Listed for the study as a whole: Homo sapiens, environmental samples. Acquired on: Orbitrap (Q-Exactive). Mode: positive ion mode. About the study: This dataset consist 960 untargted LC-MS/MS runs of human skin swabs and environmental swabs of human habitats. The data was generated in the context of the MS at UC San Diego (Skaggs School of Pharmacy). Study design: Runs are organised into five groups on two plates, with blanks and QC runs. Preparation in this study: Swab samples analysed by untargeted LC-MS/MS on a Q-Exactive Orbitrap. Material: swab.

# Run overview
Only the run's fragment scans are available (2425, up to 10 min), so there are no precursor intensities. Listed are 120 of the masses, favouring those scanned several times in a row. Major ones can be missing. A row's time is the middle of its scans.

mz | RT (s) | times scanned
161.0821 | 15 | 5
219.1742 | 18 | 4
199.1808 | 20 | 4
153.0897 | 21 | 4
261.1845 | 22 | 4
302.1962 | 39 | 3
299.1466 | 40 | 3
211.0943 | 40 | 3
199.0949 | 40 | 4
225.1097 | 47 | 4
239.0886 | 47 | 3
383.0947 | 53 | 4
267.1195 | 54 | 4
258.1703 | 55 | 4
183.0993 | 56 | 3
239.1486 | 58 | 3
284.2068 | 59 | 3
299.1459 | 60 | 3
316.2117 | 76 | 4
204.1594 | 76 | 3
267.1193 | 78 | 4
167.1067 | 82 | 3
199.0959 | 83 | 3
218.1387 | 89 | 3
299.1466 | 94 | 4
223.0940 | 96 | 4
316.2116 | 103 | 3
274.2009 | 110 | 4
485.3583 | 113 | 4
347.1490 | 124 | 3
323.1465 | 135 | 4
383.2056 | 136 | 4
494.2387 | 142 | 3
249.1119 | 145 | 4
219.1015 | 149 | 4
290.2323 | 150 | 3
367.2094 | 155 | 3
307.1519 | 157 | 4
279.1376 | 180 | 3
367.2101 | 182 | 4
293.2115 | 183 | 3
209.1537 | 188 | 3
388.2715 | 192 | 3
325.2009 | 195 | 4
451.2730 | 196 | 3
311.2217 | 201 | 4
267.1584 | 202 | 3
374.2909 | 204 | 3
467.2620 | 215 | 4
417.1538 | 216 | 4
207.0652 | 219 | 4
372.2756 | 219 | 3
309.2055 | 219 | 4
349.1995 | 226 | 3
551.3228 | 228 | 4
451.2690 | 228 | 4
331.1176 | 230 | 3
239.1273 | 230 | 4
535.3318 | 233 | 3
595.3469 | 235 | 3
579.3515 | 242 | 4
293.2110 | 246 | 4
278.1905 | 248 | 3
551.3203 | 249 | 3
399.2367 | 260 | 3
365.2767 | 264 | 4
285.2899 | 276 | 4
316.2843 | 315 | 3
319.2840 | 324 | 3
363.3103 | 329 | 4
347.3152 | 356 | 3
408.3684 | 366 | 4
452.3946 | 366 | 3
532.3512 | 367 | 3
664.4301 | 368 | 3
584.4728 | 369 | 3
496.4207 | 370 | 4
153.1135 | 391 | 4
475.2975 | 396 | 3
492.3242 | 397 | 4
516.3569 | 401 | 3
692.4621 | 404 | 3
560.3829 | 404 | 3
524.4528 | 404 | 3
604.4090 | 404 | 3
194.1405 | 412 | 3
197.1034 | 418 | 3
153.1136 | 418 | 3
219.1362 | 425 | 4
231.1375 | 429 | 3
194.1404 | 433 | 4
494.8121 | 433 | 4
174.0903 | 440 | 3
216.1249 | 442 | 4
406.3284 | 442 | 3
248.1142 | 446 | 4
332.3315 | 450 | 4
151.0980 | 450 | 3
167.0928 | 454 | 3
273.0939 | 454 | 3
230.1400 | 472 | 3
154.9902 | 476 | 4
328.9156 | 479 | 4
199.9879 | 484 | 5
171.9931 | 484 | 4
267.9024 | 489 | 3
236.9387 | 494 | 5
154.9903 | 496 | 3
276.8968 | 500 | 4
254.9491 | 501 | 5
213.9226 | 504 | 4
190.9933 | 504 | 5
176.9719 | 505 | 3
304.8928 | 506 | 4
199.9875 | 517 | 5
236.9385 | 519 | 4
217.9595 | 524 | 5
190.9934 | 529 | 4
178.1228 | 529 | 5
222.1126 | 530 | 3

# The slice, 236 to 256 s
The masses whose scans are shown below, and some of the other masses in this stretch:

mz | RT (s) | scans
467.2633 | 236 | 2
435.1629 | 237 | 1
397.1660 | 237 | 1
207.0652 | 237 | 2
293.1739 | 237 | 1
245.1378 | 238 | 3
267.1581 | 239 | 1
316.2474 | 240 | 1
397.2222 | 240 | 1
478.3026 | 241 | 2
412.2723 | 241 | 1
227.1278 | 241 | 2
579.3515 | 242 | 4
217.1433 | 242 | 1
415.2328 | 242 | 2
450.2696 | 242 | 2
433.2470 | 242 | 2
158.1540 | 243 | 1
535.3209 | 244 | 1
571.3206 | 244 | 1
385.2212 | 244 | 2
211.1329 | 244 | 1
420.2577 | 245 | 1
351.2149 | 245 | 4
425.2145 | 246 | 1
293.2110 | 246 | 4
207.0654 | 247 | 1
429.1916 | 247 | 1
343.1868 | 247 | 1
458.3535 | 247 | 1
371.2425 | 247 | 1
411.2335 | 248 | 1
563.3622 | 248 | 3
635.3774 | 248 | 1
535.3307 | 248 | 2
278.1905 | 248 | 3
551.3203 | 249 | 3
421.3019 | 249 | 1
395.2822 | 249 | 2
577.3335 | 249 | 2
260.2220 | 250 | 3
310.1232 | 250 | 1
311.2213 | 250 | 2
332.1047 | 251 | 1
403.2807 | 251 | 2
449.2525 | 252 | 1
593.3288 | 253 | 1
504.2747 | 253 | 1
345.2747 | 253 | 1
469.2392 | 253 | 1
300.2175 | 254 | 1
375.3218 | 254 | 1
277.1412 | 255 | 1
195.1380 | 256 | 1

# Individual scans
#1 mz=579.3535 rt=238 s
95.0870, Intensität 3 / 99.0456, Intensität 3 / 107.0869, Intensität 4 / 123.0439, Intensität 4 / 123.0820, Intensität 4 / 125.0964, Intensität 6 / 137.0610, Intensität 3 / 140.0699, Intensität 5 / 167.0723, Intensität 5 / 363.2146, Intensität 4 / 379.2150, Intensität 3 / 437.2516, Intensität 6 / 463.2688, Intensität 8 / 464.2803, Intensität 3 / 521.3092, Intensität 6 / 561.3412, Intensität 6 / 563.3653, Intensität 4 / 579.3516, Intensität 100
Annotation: Ion formula probably C32H51O9+. This scan alone may not settle the call.

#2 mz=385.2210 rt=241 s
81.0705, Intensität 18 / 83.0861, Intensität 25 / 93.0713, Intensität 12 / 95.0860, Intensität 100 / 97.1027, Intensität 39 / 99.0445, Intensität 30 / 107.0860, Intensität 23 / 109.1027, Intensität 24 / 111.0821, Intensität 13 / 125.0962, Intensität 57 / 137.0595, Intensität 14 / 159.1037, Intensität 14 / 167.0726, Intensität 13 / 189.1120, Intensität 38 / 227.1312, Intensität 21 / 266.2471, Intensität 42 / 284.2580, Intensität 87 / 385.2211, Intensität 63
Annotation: Ion formula probably C20H33O7+. Another ion of the same compound would help confirm this.
Fragment ions: m/z 385.2211 C20H33O7+ precursor; m/z 189.1120 C9H17O4+; m/z 137.0595 C8H9O2+; m/z 125.0962 C8H13O+; m/z 107.0860 C8H11+; m/z 99.0445 C5H7O2+; m/z 95.0860 C7H11+; m/z 83.0861 C6H11+; m/z 81.0705 C6H9+

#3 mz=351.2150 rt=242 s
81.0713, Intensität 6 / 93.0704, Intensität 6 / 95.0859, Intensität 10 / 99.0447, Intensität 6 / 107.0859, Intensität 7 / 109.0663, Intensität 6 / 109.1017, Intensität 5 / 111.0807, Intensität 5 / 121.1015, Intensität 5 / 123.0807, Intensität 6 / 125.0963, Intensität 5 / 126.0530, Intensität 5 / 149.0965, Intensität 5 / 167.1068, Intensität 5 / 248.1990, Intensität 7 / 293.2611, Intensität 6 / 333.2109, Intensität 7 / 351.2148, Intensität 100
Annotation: Ion formula probably C20H31O5+. This scan alone may not settle the call.

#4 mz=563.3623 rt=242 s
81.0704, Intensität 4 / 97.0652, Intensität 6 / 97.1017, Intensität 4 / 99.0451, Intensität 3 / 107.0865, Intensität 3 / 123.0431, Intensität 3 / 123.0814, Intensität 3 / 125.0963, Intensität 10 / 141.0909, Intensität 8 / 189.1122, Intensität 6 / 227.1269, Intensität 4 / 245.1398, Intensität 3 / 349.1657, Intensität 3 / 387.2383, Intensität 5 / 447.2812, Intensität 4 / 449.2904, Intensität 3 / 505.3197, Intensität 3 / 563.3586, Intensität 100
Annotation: Small ions: 141.0909 C8H13O2+, 125.0963 C8H13O+, 97.1017 C7H13+, 97.0652 C6H9O+, 81.0704 C6H9+.

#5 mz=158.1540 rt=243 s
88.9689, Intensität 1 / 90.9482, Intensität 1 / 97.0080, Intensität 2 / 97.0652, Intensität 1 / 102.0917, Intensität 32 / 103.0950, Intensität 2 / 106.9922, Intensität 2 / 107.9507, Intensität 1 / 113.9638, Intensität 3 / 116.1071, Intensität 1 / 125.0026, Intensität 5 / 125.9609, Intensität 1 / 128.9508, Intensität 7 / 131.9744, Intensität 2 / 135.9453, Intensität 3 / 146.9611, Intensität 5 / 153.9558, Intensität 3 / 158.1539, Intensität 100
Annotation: Ion formula probably C9H20NO+.
Fragment ions: m/z 158.1539 C9H20NO+ precursor; m/z 102.0917 C5H12NO+ (loss of C4H8)

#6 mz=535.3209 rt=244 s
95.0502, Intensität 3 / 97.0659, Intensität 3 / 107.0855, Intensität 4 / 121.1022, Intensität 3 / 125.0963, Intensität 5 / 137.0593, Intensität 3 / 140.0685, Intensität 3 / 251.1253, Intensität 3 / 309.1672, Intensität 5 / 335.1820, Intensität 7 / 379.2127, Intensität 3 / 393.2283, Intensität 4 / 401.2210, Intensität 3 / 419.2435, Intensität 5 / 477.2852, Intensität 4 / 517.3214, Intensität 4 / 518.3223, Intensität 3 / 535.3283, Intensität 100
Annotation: Small ions: 125.0963 C8H13O+, 107.0855 C8H11+.

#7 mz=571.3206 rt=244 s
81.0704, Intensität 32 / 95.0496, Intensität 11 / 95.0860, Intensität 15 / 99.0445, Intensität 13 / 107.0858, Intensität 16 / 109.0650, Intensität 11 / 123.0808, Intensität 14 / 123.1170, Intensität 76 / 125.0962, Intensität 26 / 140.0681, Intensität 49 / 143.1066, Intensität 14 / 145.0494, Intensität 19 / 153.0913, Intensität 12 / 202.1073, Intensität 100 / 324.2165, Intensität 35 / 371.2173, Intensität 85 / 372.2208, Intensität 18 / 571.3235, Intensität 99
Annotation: Small ions: 153.0913 C9H13O2+, 143.1066 C8H15O2+, 125.0962 C8H13O+, 123.1170 C9H15+, 123.0808 C8H11O+, 109.0650 C7H9O+, 107.0858 C8H11+, 99.0445 C5H7O2+, 95.0860 C7H11+, 95.0496 C6H7O+, 81.0704 C6H9+.

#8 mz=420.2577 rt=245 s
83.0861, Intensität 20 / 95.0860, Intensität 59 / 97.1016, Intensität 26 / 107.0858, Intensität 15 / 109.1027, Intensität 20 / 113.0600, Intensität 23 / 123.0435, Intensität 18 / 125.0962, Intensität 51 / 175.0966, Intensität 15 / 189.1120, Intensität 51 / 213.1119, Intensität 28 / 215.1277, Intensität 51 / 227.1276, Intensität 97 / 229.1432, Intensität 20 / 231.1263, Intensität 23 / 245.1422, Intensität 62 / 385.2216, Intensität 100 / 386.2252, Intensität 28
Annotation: Ion formula probably C20H38NO8+.
Fragment ions: m/z 385.2216 C20H33O7+ (loss of H2O + NH3); m/z 231.1263 C14H17NO2+•; m/z 229.1432 C12H21O4+; m/z 227.1276 C12H19O4+; m/z 215.1277 C11H19O4+; m/z 213.1119 C11H17O4+; m/z 189.1120 C9H17O4+; m/z 175.0966 C8H15O4+; m/z 125.0962 C8H13O+; m/z 123.0435 C7H7O2+; m/z 113.0600 C6H9O2+; m/z 107.0858 C8H11+; m/z 97.1016 C7H13+; m/z 95.0860 C7H11+; m/z 83.0861 C6H11+

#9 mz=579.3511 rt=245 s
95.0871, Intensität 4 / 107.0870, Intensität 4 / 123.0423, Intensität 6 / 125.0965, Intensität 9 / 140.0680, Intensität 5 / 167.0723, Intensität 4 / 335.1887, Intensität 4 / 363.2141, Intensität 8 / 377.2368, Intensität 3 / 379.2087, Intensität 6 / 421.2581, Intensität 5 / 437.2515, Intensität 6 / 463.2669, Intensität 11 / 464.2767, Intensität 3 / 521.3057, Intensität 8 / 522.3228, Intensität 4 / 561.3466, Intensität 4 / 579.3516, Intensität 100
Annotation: Ion formula probably C32H51O9+. This scan alone may not settle the call.

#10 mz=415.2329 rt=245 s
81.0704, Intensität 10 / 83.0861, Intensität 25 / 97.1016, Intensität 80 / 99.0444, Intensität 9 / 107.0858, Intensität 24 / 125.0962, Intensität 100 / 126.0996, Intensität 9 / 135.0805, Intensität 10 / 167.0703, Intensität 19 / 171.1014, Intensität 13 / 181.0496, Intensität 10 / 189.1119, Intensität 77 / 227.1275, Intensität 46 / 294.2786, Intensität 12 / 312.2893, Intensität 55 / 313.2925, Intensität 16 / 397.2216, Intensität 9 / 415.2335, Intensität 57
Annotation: Likely formula C21H34O8 ([M+H]+, ion C21H35O8+).
Fragment ions: m/z 415.2335 C21H35O8+ precursor; m/z 397.2216 C21H33O7+ (loss of H2O); m/z 227.1275 C12H19O4+; m/z 189.1119 C9H17O4+; m/z 181.0496 C9H9O4+; m/z 171.1014 C9H15O3+; m/z 167.0703 C9H11O3+; m/z 135.0805 C9H11O+; m/z 125.0962 C8H13O+; m/z 107.0858 C8H11+; m/z 99.0444 C5H7O2+; m/z 97.1016 C7H13+; m/z 83.0861 C6H11+; m/z 81.0704 C6H9+

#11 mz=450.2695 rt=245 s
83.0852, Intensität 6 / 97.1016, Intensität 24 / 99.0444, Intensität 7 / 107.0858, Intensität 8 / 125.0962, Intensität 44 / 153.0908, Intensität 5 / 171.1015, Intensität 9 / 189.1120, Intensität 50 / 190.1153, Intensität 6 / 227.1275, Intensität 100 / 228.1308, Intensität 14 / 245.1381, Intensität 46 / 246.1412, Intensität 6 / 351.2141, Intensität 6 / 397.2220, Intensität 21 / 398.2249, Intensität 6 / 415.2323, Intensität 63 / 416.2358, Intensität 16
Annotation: Ion formula probably C21H40NO9+.
Fragment ions: m/z 415.2323 C21H35O8+ (loss of H2O + NH3); m/z 397.2220 C21H33O7+ (loss of 2 H2O + NH3); m/z 245.1381 C12H21O5+; m/z 227.1275 C12H19O4+; m/z 189.1120 C9H17O4+; m/z 171.1015 C9H15O3+; m/z 153.0908 C9H13O2+; m/z 125.0962 C8H13O+; m/z 107.0858 C8H11+; m/z 99.0444 C5H7O2+; m/z 97.1016 C7H13+; m/z 83.0852 C6H11+

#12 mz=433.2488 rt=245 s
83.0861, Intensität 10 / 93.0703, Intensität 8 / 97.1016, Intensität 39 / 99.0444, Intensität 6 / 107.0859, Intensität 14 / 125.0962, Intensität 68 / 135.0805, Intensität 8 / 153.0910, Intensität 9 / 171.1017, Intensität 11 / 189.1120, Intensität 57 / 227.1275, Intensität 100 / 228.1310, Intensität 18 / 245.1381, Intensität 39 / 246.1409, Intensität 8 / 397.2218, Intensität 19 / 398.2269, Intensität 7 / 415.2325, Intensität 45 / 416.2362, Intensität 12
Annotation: Likely magnesium adduct ion: MgC18H39N3O5S+.

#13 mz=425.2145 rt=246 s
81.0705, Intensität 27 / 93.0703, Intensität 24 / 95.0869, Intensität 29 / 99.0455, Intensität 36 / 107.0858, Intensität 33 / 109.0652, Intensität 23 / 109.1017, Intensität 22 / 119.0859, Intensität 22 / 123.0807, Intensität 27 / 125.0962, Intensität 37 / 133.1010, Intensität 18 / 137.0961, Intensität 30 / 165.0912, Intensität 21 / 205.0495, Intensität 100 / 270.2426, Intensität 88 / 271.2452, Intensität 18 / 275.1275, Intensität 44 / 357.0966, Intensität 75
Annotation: Small ions: 165.0912 C10H13O2+, 137.0961 C9H13O+, 133.1010 C10H13+, 125.0962 C8H13O+, 123.0807 C8H11O+, 119.0859 C9H11+, 109.1017 C8H13+, 109.0652 C7H9O+, 107.0858 C8H11+, 93.0703 C7H9+, 81.0705 C6H9+.

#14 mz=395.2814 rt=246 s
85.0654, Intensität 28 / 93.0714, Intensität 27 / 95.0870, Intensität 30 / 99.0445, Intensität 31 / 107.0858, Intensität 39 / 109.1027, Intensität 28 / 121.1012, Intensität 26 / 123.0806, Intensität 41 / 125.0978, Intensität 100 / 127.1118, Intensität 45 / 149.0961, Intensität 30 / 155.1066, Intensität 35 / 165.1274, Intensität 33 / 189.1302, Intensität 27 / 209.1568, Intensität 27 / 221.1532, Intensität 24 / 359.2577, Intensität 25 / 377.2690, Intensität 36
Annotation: Small ions: 165.1274 C11H17O+, 155.1066 C9H15O2+, 149.0961 C10H13O+, 127.1118 C8H15O+, 123.0806 C8H11O+, 121.1012 C9H13+, 107.0858 C8H11+, 99.0445 C5H7O2+, 85.0654 C5H9O+.

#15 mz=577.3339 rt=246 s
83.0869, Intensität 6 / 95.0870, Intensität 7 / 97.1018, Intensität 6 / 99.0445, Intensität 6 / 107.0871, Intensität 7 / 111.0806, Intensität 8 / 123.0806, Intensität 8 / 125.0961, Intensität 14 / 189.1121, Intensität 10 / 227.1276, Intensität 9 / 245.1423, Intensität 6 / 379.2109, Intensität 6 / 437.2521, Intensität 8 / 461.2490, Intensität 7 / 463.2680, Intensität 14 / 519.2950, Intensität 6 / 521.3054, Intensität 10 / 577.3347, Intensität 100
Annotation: Small ions: 125.0961 C8H13O+, 123.0806 C8H11O+, 111.0806 C7H11O+, 99.0445 C5H7O2+, 97.1018 C7H13+.

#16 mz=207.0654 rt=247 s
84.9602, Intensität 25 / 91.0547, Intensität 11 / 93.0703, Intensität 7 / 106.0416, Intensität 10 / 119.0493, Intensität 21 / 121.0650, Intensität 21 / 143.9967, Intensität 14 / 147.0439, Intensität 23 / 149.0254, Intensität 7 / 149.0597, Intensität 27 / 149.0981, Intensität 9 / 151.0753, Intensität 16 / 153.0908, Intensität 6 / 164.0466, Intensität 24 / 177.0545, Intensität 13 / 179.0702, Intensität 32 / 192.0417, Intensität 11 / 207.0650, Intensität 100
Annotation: Ion formula probably C11H11O4+.
Fragment ions: m/z 207.0650 C11H11O4+ precursor; m/z 192.0417 C10H8O4+•; m/z 179.0702 C10H11O3+ (loss of CO); m/z 177.0545 C10H9O3+ (loss of CH2O); m/z 164.0466 C9H8O3+•; m/z 151.0753 C9H11O2+ (loss of C2O2); m/z 149.0597 C9H9O2+ (loss of C2H2O2); m/z 147.0439 C9H7O2+ (loss of C2H4O2); m/z 121.0650 C8H9O+ (loss of C3H2O3); m/z 119.0493 C8H7O+ (loss of C3H4O3); m/z 106.0416 C7H6O+•; m/z 93.0703 C7H9+; m/z 91.0547 C7H7+

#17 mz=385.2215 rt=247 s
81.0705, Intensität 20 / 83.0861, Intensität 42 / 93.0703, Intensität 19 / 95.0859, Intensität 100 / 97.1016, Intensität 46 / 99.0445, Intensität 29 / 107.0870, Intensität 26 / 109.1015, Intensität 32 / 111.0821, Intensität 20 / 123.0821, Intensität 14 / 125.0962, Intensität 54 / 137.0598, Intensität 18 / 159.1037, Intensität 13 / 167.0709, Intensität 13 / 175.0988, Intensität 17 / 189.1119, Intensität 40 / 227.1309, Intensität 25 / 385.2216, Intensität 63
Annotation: Ion formula probably C20H33O7+. Another ion of the same compound would help confirm this.
Fragment ions: m/z 385.2216 C20H33O7+ precursor; m/z 189.1119 C9H17O4+; m/z 167.0709 C9H11O3+; m/z 137.0598 C8H9O2+; m/z 125.0962 C8H13O+; m/z 109.1015 C8H13+; m/z 99.0445 C5H7O2+; m/z 97.1016 C7H13+; m/z 95.0859 C7H11+; m/z 93.0703 C7H9+; m/z 83.0861 C6H11+; m/z 81.0705 C6H9+

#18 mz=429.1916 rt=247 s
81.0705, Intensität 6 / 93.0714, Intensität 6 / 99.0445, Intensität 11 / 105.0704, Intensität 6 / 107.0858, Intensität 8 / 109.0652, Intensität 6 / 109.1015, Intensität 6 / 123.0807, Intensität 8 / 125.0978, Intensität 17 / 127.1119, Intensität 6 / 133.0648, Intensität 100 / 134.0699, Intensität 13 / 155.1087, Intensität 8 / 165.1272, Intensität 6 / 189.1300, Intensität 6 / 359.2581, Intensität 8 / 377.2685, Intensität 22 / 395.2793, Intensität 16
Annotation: Ion formula probably C24H29O7+. This scan alone may not settle the call.
Fragment ions: m/z 165.1272 C11H17O+; m/z 133.0648 C9H9O+; m/z 127.1119 C8H15O+; m/z 123.0807 C8H11O+; m/z 109.1015 C8H13+; m/z 109.0652 C7H9O+; m/z 107.0858 C8H11+; m/z 105.0704 C8H9+; m/z 99.0445 C5H7O2+; m/z 81.0705 C6H9+

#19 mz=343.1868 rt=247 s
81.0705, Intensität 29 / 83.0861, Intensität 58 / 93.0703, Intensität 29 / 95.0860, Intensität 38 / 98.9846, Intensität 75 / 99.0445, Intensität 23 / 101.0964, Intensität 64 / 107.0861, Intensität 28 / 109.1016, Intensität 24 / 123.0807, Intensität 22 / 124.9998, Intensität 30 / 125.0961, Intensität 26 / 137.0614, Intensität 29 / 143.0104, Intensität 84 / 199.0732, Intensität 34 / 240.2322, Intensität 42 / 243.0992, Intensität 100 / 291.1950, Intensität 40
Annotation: Small ions: 125.0961 C8H13O+, 123.0807 C8H11O+, 109.1016 C8H13+, 107.0861 C8H11+, 101.0964 C6H13O+, 99.0445 C5H7O2+, 95.0860 C7H11+, 93.0703 C7H9+, 83.0861 C6H11+, 81.0705 C6H9+.

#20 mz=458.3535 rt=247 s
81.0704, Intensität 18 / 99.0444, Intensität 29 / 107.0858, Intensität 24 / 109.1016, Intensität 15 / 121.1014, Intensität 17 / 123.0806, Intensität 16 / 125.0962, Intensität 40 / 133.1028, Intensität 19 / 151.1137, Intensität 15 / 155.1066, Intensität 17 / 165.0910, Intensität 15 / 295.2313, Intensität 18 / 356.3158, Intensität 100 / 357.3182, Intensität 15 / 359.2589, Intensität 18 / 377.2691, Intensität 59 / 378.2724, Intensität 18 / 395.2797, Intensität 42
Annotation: Small ions: 155.1066 C9H15O2+, 125.0962 C8H13O+, 123.0806 C8H11O+, 121.1014 C9H13+, 109.1016 C8H13+, 107.0858 C8H11+, 99.0444 C5H7O2+, 81.0704 C6H9+.

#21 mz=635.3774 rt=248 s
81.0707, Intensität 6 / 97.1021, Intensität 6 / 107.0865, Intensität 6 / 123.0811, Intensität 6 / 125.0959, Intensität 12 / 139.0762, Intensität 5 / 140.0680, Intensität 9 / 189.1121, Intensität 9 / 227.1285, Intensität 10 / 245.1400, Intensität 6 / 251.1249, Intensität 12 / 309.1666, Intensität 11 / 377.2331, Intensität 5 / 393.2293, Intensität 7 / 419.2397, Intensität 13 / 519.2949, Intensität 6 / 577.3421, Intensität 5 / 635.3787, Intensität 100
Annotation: Ion formula probably C35H55O10+. This scan alone may not settle the call.
Fragment ions: m/z 635.3787 C35H55O10+ precursor; m/z 519.2949 C29H43O8+; m/z 377.2331 C22H33O5+; m/z 227.1285 C12H19O4+; m/z 189.1121 C9H17O4+; m/z 139.0762 C8H11O2+; m/z 125.0959 C8H13O+; m/z 123.0811 C8H11O+; m/z 107.0865 C8H11+; m/z 97.1021 C7H13+; m/z 81.0707 C6H9+

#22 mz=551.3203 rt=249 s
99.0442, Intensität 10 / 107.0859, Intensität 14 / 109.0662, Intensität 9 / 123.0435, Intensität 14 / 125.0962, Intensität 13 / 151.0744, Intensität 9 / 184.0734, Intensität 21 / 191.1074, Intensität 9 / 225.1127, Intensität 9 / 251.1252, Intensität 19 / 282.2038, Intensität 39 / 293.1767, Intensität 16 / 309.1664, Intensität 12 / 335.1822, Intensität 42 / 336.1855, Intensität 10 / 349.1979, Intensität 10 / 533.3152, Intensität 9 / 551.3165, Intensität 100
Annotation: Small ions: 125.0962 C8H13O+, 107.0859 C8H11+, 99.0442 C5H7O2+.

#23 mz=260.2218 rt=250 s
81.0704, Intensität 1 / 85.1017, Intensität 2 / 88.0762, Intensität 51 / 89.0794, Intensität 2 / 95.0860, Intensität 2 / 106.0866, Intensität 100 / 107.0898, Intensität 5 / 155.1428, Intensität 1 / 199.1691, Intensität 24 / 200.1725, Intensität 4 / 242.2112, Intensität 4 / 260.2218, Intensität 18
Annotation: [M+H]+ of C14H29NO3, probably N,N-bis(2-hydroxyethyl)decanamide, CCCCCCCCCC(=O)N(CCO)CCO. Likely class: Fatty Acyls.
Fragment ions: m/z 260.2218 C14H30NO3+ precursor; m/z 199.1691 C12H23O2+ (loss of C2H7NO); m/z 106.0866 C4H12NO2+ from *N(CCO)CCO; m/z 88.0762 C4H10NO+
Ranked candidates for C14H29NO3 [M+H]+: 77% N,N-bis(2-hydroxyethyl)decanamide, CCCCCCCCCC(=O)N(CCO)CCO; 23% none of these

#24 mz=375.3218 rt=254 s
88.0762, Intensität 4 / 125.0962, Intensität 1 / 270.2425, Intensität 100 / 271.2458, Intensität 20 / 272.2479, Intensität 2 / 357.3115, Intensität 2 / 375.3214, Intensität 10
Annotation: Tentatively CCCCCCCCCCCC(=O)N(CCO)CCN(CCO)CCO or a related isomer (C20H42N2O4, [M+H]+).
Fragment ions: m/z 375.3214 C20H43N2O4+ precursor; m/z 270.2425 C16H32NO2+

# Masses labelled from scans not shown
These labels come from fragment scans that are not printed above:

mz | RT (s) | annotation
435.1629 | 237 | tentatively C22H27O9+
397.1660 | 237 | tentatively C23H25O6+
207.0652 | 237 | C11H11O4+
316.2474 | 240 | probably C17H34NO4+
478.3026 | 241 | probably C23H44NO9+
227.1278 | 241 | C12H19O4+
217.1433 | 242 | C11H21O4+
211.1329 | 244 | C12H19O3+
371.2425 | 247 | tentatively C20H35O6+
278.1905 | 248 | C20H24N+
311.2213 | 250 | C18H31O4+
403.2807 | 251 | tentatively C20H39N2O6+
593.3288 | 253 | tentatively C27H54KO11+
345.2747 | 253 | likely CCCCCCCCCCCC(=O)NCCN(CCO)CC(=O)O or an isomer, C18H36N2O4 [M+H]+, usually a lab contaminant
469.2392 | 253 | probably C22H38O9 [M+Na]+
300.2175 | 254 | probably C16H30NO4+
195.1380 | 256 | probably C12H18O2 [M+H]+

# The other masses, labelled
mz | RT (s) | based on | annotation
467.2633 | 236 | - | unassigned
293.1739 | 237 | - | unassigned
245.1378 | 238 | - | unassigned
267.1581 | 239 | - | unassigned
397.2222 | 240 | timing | probably [M+H-H2O]+ of the molecule that gives 415.2328 (C21H34O8)
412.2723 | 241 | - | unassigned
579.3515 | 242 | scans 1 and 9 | tentatively C32H51O9+
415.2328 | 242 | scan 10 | probably C21H34O8 [M+H]+
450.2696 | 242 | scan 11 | tentatively C21H40NO9+
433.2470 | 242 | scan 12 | probably a magnesium adduct ion
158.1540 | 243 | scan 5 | tentatively C9H20NO+
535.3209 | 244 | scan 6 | unassigned
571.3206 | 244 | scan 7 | unassigned
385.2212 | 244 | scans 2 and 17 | tentatively C20H33O7+
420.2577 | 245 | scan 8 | tentatively C20H38NO8+
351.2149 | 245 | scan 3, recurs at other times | tentatively C20H31O5+ (perhaps background, or a peak's tail)
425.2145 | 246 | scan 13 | unassigned
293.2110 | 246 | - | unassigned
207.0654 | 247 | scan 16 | tentatively C11H11O4+
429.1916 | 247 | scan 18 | tentatively C24H29O7+
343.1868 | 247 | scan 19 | unassigned
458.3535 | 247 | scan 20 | unassigned
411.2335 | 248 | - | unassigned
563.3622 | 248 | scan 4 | unassigned
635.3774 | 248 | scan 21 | tentatively C35H55O10+
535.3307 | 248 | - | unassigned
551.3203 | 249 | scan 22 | unassigned
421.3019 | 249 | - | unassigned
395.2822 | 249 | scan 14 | unassigned
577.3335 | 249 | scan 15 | unassigned
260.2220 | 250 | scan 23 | likely N,N-bis(2-hydroxyethyl)decanamide, C14H29NO3 [M+H]+, usually a lab contaminant
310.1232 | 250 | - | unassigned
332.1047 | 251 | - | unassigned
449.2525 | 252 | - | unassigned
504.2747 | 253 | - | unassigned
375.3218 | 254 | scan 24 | tentatively CCCCCCCCCCCC(=O)N(CCO)CCN(CCO)CCO or an isomer, C20H42N2O4 [M+H]+, usually a lab contaminant
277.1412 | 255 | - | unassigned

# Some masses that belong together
- At 242 s, 2 masses probably come from one molecule, C21H34O8: 415.2328 [M+H]+ and 397.2222 [M+H-H2O]+.